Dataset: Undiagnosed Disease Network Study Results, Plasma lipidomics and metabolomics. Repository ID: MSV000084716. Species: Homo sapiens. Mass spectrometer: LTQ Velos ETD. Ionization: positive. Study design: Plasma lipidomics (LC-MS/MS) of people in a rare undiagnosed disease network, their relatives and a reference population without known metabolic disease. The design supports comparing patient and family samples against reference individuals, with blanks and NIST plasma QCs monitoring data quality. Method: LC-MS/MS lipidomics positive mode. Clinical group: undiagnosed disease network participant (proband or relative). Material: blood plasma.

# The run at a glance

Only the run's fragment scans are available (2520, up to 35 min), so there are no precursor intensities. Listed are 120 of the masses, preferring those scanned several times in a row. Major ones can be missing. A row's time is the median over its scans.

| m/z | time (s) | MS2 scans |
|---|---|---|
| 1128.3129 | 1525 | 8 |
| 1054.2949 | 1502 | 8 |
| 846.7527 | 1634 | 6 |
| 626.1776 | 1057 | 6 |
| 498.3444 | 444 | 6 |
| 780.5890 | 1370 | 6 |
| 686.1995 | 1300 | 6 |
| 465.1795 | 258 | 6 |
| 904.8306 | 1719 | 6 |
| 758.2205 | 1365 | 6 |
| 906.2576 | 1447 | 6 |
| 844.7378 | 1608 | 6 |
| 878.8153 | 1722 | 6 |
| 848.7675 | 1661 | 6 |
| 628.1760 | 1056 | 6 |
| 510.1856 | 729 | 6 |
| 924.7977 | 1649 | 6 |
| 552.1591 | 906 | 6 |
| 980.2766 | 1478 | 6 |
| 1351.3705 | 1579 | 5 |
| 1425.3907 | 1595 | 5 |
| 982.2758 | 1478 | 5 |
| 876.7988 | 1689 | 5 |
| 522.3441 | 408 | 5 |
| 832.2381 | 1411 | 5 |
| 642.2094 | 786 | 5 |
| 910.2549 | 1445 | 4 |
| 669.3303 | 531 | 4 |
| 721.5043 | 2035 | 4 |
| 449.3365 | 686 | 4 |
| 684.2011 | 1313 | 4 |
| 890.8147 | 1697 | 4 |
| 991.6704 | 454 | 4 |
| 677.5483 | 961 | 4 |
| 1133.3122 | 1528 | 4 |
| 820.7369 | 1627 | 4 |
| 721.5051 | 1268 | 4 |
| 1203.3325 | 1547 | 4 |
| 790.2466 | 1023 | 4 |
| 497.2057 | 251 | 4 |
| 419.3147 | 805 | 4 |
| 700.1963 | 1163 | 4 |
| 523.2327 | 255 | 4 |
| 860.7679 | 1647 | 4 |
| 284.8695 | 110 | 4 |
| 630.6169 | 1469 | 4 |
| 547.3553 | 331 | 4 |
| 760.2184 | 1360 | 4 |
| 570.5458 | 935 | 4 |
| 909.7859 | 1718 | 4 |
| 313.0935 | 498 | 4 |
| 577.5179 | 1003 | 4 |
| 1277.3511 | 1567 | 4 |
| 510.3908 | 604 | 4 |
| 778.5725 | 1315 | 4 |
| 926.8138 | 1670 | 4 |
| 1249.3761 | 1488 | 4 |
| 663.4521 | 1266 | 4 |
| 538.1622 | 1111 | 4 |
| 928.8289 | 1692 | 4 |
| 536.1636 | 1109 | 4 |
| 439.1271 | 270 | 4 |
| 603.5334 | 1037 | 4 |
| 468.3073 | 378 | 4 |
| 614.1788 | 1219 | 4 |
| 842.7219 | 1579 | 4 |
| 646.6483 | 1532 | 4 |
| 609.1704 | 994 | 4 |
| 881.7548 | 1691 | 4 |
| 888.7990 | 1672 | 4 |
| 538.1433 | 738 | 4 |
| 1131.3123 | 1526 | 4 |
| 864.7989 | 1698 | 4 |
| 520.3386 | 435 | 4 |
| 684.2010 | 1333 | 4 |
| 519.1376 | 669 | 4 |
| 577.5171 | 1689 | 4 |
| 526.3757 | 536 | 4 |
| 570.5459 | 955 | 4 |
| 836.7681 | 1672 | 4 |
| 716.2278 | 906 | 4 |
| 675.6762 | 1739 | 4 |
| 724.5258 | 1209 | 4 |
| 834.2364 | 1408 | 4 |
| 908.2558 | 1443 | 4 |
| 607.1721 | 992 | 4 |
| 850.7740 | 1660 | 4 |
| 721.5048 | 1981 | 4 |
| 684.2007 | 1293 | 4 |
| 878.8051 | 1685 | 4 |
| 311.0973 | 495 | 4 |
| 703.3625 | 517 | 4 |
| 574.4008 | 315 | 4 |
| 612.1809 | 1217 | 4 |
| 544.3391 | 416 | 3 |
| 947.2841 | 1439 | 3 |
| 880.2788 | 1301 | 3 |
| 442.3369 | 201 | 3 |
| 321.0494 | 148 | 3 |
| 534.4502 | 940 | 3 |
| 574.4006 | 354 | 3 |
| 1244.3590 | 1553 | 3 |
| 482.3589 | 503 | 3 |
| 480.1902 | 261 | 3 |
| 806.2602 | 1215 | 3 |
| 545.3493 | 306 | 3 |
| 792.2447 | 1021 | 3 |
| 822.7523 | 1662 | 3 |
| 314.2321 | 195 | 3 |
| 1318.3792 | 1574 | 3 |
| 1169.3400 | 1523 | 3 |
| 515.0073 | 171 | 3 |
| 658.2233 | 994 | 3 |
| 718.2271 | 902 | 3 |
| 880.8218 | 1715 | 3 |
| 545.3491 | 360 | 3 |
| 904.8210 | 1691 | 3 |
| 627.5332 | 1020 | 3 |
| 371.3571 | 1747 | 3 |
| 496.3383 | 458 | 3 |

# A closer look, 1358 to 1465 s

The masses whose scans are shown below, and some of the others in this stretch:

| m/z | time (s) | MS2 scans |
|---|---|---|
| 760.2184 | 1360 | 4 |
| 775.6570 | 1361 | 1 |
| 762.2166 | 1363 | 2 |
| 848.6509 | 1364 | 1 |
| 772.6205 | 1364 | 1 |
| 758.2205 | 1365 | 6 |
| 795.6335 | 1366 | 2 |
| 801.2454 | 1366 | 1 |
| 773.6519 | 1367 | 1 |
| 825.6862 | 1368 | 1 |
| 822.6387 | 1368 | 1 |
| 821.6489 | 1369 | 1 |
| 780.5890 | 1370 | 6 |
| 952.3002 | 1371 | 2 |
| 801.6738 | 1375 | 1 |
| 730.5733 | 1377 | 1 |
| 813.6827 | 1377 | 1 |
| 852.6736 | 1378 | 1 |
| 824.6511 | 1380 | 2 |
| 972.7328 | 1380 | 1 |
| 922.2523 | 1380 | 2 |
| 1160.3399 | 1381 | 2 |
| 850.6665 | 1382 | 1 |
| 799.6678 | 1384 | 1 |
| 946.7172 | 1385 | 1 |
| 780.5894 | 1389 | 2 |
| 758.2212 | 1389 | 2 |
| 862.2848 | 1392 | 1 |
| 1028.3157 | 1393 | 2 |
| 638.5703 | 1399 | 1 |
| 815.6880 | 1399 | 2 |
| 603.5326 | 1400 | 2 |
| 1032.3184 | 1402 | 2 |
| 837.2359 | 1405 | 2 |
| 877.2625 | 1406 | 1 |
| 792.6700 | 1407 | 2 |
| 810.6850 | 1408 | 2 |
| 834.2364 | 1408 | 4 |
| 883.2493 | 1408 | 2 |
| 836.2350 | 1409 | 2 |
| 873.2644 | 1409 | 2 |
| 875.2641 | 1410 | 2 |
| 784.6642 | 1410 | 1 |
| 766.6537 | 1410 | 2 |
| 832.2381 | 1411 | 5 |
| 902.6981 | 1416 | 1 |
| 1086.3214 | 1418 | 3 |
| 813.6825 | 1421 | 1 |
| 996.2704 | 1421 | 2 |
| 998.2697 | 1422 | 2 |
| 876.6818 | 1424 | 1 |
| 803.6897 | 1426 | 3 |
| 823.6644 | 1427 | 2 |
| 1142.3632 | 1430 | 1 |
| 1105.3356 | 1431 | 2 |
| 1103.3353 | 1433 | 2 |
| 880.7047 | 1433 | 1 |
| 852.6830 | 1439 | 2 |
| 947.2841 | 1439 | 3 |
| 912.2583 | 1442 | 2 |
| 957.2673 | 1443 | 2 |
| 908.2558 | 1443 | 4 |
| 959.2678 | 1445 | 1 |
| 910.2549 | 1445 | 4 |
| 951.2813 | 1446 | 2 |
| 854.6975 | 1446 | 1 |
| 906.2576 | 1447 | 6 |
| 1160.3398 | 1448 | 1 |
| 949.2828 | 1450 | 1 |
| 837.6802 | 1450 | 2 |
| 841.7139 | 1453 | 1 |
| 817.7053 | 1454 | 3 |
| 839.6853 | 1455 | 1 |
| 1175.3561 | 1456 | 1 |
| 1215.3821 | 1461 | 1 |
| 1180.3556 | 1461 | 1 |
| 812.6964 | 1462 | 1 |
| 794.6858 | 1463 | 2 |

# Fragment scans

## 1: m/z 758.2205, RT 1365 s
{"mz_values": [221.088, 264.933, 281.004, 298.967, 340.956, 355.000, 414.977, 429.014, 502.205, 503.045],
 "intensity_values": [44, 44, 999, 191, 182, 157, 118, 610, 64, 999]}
Likely siloxane background ion. This scan alone may not settle the call. Estimated probability 0.93.

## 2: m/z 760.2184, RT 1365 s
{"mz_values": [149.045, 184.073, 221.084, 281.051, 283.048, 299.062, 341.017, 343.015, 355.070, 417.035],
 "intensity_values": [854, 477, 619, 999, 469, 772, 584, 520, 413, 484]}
Low-mass fragments fit 149.045 C5H9O5+.

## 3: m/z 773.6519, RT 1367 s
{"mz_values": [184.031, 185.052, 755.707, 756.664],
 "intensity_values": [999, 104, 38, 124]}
C44H90N2O6P+; most likely C44H89N2O6P as [M+H]+. No structure assigned. This scan alone may not settle the call. Estimated probability 0.80.

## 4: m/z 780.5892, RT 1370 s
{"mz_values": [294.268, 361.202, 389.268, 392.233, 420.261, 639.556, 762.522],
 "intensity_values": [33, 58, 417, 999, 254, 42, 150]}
Best ion formula, uncertain: C45H83NO7P+. This scan alone may not settle the call. Estimated probability 0.67.
Peak assignments:
- m/z 389.268 C24H37O4+

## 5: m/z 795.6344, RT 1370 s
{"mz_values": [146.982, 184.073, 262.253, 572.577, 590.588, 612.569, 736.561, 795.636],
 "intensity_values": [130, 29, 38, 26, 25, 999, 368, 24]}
Elutes with scan 3, and the two masses fit one molecule, C44H89N2O6P, as [M+H]+ there and [M+Na]+ here. So this ion is probably C44H89N2NaO6P+.
Peak assignments:
- m/z 795.636 precursor
- m/z 736.561 C41H80NNaO6P+ loss of C3H9N
- m/z 146.982 C2H5NaO4P+

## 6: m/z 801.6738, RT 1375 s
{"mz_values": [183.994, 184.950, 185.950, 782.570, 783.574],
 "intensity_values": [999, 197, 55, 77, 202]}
Best ion formula, uncertain: C46H92N2O6P+. The selected precursor is its M+2 isotope peak.

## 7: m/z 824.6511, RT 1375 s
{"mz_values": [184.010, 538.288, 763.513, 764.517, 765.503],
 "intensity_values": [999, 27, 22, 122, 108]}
Best ion formula, uncertain: C48H91NO7P+. This scan alone may not settle the call. Much of the strong signal is not assigned to this ion.

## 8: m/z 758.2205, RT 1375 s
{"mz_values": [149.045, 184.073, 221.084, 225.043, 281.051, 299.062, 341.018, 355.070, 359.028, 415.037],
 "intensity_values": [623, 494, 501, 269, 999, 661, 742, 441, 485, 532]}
Low-mass fragments fit 149.045 C5H9O5+.

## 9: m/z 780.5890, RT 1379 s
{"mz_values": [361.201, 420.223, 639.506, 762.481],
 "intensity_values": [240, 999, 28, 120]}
Best ion formula, uncertain: C45H83NO7P+.

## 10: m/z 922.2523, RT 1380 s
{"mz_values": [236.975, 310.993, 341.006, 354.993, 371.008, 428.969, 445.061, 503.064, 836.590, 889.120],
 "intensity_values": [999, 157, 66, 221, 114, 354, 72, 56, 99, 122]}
Likely siloxane background ion. This scan alone may not settle the call. Estimated probability 0.93.

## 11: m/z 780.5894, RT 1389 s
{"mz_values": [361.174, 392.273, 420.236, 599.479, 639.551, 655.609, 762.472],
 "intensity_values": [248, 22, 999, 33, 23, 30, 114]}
Best ion formula, uncertain: C45H83NO7P+. This scan alone may not settle the call.

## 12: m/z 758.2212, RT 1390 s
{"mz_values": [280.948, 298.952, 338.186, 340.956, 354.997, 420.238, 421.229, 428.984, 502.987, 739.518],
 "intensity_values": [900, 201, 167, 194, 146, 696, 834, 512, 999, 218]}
Likely siloxane background ion. This scan alone may not settle the call. Estimated probability 0.93.

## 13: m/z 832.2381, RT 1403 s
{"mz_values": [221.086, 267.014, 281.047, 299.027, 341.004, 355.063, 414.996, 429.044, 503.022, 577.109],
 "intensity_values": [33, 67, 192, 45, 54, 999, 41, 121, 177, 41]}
Likely siloxane background ion. This scan alone may not settle the call. Estimated probability 0.93.

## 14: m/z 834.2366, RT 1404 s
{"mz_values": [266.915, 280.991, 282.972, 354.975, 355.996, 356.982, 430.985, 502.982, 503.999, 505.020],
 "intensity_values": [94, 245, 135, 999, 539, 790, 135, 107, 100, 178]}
Likely siloxane background ion. This scan alone may not settle the call. Estimated probability 0.93.

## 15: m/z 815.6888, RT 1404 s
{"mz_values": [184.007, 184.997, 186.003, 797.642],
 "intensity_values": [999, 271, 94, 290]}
Best ion formula, uncertain: C47H94N2O6P+. The selected precursor is its M+2 isotope peak. Estimated probability 0.50.

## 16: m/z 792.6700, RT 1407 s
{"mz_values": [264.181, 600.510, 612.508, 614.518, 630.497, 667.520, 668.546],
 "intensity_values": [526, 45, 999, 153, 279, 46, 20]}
Ion formula C48H90NO7+; adduct and structure open. This scan alone may not settle the call. Much of the strong signal is not assigned to this ion.

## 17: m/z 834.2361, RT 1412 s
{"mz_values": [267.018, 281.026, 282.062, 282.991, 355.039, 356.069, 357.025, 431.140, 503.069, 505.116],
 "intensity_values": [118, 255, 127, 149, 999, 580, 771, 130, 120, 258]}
Likely siloxane background ion. This scan alone may not settle the call. Estimated probability 0.93.

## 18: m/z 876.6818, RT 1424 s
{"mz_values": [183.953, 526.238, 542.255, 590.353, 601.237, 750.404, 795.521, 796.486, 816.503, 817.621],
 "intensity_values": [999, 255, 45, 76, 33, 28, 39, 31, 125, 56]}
Best ion formula, uncertain: C52H95NO7P+. This scan alone may not settle the call. Much of the strong signal is not assigned to this ion.

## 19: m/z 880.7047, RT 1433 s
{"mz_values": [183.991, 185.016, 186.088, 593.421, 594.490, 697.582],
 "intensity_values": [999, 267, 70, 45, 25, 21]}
Best ion formula, uncertain: C52H97NO7P+. The selected precursor is its M+2 isotope peak. Estimated probability 0.62.

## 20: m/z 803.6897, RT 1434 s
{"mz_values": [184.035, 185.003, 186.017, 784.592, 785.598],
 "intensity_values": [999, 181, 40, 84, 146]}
Best ion formula, uncertain: C46H94N2O6P+. The selected precursor is its M+2 isotope peak.

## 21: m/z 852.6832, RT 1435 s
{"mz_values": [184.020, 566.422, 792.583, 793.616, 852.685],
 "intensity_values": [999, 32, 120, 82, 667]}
Best ion formula, uncertain: C50H95NO7P+. This scan alone may not settle the call. Much of the strong signal is not assigned to this ion.

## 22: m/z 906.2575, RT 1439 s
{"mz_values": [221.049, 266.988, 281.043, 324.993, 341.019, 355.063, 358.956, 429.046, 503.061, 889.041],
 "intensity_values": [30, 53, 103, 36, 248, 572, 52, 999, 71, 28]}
Likely siloxane background ion. This scan alone may not settle the call. Estimated probability 0.93.

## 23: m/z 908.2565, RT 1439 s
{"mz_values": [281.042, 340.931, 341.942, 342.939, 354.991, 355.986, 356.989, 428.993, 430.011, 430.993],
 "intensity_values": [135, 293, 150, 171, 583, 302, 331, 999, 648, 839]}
Likely siloxane background ion. This scan alone may not settle the call. Estimated probability 0.93.

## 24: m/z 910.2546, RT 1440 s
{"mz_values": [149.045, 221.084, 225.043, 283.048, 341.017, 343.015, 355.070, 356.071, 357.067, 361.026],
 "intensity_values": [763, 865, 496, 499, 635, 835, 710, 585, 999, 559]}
Low-mass fragments fit 149.045 C5H9O5+.

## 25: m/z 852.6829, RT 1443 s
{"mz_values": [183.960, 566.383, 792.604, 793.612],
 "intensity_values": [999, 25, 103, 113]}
Best ion formula, uncertain: C50H95NO7P+. This scan alone may not settle the call. Much of the strong signal is not assigned to this ion.

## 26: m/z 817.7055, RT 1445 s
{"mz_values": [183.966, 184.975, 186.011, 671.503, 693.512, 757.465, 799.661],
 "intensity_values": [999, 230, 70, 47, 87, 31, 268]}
Best ion formula, uncertain: C47H96N2O6P+. The selected precursor is its M+2 isotope peak.

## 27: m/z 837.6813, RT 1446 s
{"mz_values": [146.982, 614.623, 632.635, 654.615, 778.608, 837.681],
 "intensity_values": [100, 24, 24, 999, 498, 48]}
Likely the lipid SM 42:1;O2 (C47H95N2O6P, [M+Na]+). Estimated probability 0.83.
Peak assignments:
- m/z 837.681 precursor
- m/z 778.608 C44H86NNaO6P+ loss of C3H9N
- m/z 654.615 C42H81NNaO2+
- m/z 146.982 C2H5NaO4P+

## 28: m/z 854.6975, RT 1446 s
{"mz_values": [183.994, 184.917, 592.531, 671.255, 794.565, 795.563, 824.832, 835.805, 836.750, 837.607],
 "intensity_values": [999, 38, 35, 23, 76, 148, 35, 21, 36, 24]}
Best ion formula, uncertain: C50H97NO7P+. This scan alone may not settle the call. Estimated probability 0.71.

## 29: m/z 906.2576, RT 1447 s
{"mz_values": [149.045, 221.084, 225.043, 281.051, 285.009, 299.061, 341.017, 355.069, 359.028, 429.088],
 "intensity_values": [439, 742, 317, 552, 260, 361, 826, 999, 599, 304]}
Low-mass fragments fit 149.045 C5H9O5+.

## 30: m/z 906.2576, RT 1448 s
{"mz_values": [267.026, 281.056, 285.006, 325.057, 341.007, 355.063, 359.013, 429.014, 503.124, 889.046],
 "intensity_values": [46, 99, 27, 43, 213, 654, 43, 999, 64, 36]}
Likely siloxane background ion. This scan alone may not settle the call. Estimated probability 0.93.

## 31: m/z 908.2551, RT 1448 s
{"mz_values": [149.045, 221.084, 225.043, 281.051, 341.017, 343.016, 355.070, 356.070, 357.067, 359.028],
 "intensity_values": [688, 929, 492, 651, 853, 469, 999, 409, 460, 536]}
Low-mass fragments fit 149.045 C5H9O5+.

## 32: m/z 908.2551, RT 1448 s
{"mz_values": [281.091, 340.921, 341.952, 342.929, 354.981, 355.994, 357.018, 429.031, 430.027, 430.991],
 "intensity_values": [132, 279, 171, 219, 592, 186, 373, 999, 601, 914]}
Likely siloxane background ion. This scan alone may not settle the call. Estimated probability 0.93.

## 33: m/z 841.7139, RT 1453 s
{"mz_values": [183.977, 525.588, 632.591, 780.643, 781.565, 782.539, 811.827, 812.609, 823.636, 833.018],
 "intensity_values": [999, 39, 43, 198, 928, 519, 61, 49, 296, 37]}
Best ion formula, uncertain: C49H98N2O6P+. This scan alone may not settle the call. Much of the strong signal is not assigned to this ion.

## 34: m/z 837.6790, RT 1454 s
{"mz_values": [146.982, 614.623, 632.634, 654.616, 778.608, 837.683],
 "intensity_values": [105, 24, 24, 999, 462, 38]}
Likely the lipid SM 42:1;O2 (C47H95N2O6P, [M+Na]+). Estimated probability 0.83.
Peak assignments:
- m/z 837.683 precursor
- m/z 778.608 C44H86NNaO6P+ loss of C3H9N
- m/z 654.616 C42H81NNaO2+
- m/z 146.982 C2H5NaO4P+

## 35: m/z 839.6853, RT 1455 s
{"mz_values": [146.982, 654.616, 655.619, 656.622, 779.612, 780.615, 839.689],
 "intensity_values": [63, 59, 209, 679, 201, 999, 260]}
Best ion formula, uncertain: C47H95N2NaO6P+. The selected precursor is its M+2 isotope peak.

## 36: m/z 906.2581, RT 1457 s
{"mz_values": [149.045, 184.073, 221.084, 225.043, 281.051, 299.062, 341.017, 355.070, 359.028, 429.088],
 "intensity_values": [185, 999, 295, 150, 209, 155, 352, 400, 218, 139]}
Low-mass fragments fit 149.045 C5H9O5+.

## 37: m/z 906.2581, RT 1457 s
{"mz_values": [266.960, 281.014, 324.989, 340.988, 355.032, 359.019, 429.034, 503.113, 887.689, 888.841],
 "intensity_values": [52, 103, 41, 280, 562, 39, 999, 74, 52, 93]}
Likely siloxane background ion. This scan alone may not settle the call. Estimated probability 0.93.

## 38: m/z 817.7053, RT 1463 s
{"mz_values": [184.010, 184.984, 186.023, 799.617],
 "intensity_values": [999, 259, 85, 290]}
Best ion formula, uncertain: C47H96N2O6P+. The selected precursor is its M+2 isotope peak.

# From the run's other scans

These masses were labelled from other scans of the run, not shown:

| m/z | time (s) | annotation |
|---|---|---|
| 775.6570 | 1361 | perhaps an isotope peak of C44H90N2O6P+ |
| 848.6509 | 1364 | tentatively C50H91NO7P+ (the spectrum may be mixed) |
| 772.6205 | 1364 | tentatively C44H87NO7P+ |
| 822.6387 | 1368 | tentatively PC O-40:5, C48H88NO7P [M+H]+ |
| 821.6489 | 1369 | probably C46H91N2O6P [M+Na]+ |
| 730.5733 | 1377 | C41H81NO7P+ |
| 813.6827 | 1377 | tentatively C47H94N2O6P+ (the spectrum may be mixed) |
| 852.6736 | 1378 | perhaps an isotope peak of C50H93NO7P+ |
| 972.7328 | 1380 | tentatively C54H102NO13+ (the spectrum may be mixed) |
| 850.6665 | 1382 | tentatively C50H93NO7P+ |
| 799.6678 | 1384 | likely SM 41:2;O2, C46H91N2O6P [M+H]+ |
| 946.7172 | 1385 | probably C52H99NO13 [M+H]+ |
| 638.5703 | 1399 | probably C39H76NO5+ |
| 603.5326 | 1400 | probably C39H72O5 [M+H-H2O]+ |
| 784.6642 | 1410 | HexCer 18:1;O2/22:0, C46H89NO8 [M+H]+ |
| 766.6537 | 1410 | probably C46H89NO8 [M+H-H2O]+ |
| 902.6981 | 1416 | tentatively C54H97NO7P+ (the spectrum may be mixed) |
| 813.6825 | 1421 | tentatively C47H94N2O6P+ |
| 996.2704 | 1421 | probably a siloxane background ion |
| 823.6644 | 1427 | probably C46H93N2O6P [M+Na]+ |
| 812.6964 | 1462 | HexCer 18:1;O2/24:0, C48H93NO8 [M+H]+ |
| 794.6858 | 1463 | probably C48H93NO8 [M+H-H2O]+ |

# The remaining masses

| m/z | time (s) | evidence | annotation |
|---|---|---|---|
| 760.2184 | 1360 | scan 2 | unknown |
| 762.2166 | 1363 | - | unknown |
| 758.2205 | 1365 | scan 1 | probably a siloxane background ion |
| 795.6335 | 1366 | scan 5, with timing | probably [M+Na]+ of the molecule that gives 773.6519 (C44H89N2O6P) |
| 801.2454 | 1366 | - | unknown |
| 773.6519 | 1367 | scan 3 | probably C44H89N2O6P [M+H]+ |
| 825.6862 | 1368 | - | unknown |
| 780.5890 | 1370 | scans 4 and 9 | tentatively C45H83NO7P+ |
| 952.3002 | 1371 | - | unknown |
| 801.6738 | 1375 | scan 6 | perhaps an isotope peak of C46H92N2O6P+ |
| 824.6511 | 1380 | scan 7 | tentatively C48H91NO7P+ (the spectrum may be mixed) |
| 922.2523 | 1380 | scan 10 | probably a siloxane background ion |
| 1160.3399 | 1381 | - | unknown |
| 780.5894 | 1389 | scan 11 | tentatively C45H83NO7P+ |
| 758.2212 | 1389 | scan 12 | probably a siloxane background ion |
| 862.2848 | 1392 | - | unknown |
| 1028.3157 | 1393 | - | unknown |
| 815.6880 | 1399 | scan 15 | perhaps an isotope peak of C47H94N2O6P+ |
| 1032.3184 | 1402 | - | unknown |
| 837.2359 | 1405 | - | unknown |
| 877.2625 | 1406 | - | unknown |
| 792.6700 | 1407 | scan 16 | probably C48H90NO7+ (the spectrum may be mixed) |
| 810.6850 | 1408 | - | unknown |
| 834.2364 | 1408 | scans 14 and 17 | probably a siloxane background ion |
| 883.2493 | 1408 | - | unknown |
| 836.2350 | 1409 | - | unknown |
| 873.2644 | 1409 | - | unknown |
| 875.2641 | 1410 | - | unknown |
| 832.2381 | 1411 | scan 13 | probably a siloxane background ion |
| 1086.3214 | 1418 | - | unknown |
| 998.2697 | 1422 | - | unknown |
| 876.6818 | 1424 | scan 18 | tentatively C52H95NO7P+ (the spectrum may be mixed) |
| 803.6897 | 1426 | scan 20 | perhaps an isotope peak of C46H94N2O6P+ |
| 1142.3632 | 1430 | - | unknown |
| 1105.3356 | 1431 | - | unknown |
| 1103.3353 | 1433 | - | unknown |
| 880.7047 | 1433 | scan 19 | perhaps an isotope peak of C52H97NO7P+ |
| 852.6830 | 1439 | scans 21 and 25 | tentatively C50H95NO7P+ (the spectrum may be mixed) |
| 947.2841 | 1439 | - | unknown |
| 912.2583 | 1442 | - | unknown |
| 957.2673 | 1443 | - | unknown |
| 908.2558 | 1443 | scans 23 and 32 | probably a siloxane background ion |
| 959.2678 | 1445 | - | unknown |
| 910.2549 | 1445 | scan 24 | unknown |
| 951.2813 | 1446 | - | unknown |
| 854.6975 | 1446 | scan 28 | tentatively C50H97NO7P+ |
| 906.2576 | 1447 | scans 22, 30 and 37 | probably a siloxane background ion |
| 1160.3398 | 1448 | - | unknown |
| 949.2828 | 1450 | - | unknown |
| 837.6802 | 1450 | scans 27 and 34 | likely SM 42:1;O2, C47H95N2O6P [M+Na]+ |
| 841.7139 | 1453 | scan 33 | tentatively C49H98N2O6P+ (the spectrum may be mixed) |
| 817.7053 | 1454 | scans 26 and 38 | perhaps an isotope peak of C47H96N2O6P+ |
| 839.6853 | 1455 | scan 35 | perhaps an isotope peak of C47H95N2NaO6P+ |
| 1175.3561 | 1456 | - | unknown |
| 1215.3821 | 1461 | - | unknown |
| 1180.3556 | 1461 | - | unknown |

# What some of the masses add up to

- At 1367 s, 2 masses probably come from one molecule, C44H89N2O6P: 773.6519 [M+H]+ and 795.6335 [M+Na]+.